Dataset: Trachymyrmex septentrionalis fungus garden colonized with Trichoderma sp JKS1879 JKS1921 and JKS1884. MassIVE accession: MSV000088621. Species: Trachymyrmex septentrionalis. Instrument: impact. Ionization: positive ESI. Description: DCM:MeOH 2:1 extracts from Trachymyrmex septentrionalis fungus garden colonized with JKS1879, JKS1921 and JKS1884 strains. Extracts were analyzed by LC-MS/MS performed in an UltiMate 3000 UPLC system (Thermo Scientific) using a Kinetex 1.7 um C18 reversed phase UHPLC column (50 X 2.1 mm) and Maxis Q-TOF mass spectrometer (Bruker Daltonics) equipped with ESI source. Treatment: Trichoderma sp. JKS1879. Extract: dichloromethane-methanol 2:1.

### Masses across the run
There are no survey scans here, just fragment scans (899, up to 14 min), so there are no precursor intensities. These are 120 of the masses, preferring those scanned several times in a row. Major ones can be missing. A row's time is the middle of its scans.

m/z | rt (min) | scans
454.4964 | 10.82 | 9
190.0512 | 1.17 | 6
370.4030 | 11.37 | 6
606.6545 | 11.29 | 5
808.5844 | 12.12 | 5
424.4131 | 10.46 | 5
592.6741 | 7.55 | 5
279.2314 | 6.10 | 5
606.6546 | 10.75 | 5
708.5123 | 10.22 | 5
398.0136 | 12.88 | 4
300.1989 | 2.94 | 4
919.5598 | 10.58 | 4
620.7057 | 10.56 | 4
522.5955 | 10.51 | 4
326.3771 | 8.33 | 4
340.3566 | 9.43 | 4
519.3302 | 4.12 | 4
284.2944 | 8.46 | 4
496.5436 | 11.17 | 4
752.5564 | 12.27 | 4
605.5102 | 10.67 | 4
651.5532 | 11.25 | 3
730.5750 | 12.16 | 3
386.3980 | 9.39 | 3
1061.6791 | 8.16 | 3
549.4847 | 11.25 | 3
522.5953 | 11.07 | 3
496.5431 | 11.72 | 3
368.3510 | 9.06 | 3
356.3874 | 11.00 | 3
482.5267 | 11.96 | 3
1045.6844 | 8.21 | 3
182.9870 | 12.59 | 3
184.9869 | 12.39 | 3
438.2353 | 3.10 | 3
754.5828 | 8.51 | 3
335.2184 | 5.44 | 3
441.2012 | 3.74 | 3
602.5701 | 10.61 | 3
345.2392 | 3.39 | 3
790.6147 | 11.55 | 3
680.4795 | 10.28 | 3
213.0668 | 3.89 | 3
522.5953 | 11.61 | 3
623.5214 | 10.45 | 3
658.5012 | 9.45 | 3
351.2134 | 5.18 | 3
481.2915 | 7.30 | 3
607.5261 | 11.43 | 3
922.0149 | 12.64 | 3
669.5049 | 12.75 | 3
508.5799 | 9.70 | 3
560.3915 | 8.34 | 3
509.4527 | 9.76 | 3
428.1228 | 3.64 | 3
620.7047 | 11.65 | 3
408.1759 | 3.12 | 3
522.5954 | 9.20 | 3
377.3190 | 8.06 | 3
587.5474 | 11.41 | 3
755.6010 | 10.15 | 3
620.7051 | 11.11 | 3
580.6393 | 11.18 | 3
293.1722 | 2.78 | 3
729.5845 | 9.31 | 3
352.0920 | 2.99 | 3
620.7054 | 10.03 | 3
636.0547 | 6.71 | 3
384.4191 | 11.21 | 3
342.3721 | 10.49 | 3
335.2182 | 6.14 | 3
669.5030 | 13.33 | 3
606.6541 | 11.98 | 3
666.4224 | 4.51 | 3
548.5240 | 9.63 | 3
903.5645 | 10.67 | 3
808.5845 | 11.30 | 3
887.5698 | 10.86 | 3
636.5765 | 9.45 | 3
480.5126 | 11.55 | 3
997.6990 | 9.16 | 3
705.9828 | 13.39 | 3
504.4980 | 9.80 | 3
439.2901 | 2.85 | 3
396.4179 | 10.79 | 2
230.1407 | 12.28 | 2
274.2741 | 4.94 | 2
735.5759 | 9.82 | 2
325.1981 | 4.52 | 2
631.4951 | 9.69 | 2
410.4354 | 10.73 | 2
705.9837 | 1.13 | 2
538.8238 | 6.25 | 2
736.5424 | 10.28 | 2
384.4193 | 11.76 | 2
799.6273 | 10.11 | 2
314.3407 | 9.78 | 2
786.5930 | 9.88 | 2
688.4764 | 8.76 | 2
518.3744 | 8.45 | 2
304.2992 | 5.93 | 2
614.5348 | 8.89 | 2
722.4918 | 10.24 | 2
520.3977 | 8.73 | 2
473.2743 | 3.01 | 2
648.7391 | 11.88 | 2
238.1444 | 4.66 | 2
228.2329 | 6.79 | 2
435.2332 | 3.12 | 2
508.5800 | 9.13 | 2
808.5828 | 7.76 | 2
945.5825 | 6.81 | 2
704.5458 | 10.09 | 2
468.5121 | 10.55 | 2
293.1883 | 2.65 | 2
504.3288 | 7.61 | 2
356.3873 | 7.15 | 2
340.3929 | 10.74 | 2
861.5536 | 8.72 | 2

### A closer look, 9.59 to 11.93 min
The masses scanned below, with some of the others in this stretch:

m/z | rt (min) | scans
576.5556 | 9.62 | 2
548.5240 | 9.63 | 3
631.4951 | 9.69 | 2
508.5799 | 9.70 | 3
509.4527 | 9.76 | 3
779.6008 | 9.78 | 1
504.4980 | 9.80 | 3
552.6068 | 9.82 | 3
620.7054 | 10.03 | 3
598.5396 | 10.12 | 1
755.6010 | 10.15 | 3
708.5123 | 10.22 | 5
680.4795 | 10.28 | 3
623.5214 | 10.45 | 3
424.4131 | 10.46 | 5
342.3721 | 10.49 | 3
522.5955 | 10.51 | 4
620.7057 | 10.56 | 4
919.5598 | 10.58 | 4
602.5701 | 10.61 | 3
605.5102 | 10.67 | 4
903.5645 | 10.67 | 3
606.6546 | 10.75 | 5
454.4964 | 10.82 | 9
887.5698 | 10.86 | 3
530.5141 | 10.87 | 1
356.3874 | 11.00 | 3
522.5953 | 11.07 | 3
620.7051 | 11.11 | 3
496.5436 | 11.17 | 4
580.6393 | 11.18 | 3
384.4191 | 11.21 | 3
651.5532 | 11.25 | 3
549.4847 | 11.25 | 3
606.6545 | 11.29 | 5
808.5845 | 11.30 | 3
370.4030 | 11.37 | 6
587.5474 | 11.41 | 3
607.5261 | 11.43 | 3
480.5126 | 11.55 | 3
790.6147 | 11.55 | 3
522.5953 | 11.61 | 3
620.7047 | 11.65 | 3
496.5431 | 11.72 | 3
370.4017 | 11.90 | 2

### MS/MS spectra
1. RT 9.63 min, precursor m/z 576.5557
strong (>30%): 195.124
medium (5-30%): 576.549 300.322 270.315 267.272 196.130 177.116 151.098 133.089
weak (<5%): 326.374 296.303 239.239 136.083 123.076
Ion C34H74NO5+, likely [M+NH4]+ of C34H70O5; structure open. Confidence 0.76.
Structure candidates for C34H70O5 [M+NH4]+, most likely first: CCCCCCCCCCCCCCCCCCCCCCCCCCOCCOCCOCCOCCO (in silico) (0.15); CCCCCCCCCCCCCOCCOCCOCCOCCOCCCCCCCCCCCCC (0.05); none of these (0.80)
Annotated peaks: m/z 270.315 C18H40N+; m/z 239.239 C16H31O+; m/z 195.124 C8H19O5+; m/z 151.098 C6H15O4+

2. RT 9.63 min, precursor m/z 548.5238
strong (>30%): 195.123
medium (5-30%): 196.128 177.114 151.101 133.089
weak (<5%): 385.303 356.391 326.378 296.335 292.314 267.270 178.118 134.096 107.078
Ion C32H70NO5+, likely [M+NH4]+ of C32H66O5; structure open. Confidence 0.76.
Structure candidates for C32H66O5 [M+NH4]+, most likely first: CCCCCCCCCCCCCCCCCCCCCCCCOCCOCCOCCOCCO (in silico) (0.20); none of these (0.80)
Annotated peaks: m/z 267.270 C18H35O+; m/z 195.123 C8H19O5+

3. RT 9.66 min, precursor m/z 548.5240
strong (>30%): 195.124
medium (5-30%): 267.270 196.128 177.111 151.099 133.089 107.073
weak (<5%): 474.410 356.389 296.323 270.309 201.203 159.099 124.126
Ion C32H70NO5+, likely [M+NH4]+ of C32H66O5; structure open. Confidence 0.75.
Structure candidates for C32H66O5 [M+NH4]+, most likely first: CCCCCCCCCCCCCCCCCCCCCCCCOCCOCCOCCOCCO (in silico) (0.20); none of these (0.80)
Annotated peaks: m/z 267.270 C18H35O+; m/z 195.124 C8H19O5+

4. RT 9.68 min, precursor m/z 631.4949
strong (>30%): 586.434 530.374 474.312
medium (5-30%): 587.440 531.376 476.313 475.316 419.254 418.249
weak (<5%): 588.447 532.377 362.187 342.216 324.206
Best ion formula, uncertain: C37H68NaO6+. A better scan would help confirm this. Much of the strong signal is not assigned to this ion.

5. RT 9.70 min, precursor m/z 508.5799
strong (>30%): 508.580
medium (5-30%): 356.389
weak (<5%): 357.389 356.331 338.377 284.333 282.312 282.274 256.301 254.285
Composition C35H74N+; not identified further. A better scan would help confirm this.

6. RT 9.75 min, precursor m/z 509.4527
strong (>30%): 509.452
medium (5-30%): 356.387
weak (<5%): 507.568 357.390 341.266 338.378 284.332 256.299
Composition C30H62NaO4+; not identified further. Another ion of the same compound would help confirm this.

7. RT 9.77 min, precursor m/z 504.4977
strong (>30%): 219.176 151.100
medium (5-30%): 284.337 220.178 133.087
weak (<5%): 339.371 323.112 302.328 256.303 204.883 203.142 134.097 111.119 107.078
Composition C30H66NO4+; not identified further.

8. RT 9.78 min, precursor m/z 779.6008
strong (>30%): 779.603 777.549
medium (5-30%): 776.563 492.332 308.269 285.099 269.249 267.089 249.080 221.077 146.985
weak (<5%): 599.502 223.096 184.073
Best ion formula, uncertain: C43H85N2NaO6P+. A better scan would help confirm this. Confidence 0.72.
Annotated peaks: m/z 779.603 C43H85N2NaO6P+ (precursor); m/z 285.099 C10H19N2NaO4P+; m/z 269.249 C17H33O2+; m/z 146.985 C4H4O4P+

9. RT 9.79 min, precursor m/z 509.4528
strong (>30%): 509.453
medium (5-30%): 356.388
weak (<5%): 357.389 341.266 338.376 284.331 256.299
Composition C30H62NaO4+; not identified further. Another ion of the same compound would help confirm this.

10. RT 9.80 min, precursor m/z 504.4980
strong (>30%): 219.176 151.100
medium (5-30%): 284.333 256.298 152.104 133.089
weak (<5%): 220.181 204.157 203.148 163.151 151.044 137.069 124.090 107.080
Best ion formula, uncertain: C30H66NO4+. Another ion of the same compound would help confirm this.

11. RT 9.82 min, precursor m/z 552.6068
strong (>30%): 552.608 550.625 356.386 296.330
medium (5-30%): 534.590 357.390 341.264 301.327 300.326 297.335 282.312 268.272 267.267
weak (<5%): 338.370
Best ion formula, uncertain: C37H78NO+.

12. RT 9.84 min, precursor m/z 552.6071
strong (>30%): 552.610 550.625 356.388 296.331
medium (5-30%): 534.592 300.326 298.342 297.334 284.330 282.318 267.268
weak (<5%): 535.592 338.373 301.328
Best ion formula, uncertain: C37H78NO+. Confidence 0.72.
Annotated peaks: m/z 552.610 C37H78NO+ (precursor); m/z 356.388 C23H50NO+; m/z 300.326 C19H42NO+; m/z 296.331 C20H42N+; m/z 282.318 C19H40N+; m/z 267.268 C18H35O+

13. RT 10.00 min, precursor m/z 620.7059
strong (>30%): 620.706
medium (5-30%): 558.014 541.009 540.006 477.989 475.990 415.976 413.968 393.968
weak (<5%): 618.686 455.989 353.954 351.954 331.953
Likely inorganic or metal-containing ion. Confidence 0.80.

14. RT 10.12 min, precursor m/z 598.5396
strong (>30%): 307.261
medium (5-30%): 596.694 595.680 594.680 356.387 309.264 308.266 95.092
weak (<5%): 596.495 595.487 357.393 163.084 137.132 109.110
Composition C36H72NO5+; not identified further. A better scan would help confirm this.

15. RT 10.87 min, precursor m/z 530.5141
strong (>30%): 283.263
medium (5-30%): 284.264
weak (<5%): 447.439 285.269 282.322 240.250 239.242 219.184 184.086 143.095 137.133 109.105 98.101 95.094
Tentative formulas, best first: C32H68NO4+ 0.46.

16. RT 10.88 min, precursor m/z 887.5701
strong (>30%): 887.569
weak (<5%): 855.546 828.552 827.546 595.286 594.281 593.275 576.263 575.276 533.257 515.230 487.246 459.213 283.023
Losses from the precursor: CH4O to 855.546.

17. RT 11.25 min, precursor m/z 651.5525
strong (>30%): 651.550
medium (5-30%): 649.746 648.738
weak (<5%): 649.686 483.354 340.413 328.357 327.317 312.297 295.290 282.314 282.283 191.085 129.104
Small ions: 129.104 C6H13N2O+.

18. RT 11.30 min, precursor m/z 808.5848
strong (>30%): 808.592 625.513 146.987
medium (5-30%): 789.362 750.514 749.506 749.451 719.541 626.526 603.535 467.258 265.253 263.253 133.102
Composition C44H84NNaO8P+; not identified further. Confidence 0.95.
Annotated peaks: m/z 808.592 C44H84NNaO8P+ (precursor); m/z 750.514 C40H74NNaO8P+ loss of C4H10; m/z 467.258 C23H41NaO6P+; m/z 133.102 C10H13+

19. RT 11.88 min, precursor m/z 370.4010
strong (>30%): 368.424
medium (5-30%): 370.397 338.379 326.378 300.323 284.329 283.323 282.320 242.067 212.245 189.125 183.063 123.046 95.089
Best ion formula, uncertain: C24H52NO+. A better scan would help confirm this. Much of the strong signal is not assigned to this ion.

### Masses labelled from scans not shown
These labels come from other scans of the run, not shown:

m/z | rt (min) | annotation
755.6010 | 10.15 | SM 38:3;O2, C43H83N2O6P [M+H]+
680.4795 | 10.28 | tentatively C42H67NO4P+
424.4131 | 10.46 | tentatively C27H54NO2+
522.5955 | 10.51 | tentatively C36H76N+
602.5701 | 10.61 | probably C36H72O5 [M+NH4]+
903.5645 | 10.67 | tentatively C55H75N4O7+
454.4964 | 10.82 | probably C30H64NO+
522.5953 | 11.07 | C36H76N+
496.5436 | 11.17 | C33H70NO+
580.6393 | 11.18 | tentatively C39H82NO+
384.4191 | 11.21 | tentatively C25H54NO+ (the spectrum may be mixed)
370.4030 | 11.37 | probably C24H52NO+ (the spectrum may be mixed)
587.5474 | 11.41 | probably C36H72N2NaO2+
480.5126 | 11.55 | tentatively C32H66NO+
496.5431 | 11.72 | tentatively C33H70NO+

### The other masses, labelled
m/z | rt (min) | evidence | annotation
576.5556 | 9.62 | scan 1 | probably C34H70O5 [M+NH4]+
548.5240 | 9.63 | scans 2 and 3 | probably C32H66O5 [M+NH4]+
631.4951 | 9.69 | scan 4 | tentatively C37H68NaO6+ (the spectrum may be mixed)
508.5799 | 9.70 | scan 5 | probably C35H74N+
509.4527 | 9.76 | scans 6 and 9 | probably C30H62NaO4+
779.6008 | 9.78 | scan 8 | tentatively C43H85N2NaO6P+
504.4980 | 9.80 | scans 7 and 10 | probably C30H66NO4+
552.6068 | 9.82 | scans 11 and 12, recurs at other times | tentatively C37H78NO+ (perhaps background, or a peak's tail)
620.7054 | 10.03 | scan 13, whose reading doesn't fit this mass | unknown
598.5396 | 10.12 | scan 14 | probably C36H72NO5+
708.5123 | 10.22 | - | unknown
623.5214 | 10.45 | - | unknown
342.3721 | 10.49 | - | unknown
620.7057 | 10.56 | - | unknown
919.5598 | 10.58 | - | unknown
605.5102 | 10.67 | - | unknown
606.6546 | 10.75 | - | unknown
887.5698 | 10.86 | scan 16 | unknown
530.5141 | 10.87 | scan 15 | unknown
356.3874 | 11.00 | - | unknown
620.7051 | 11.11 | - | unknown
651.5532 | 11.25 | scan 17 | unknown
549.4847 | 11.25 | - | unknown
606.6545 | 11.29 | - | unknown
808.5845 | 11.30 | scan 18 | C44H84NNaO8P+
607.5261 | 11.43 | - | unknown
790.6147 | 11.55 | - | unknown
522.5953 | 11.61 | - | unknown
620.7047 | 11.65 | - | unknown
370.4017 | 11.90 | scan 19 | tentatively C24H52NO+ (the spectrum may be mixed)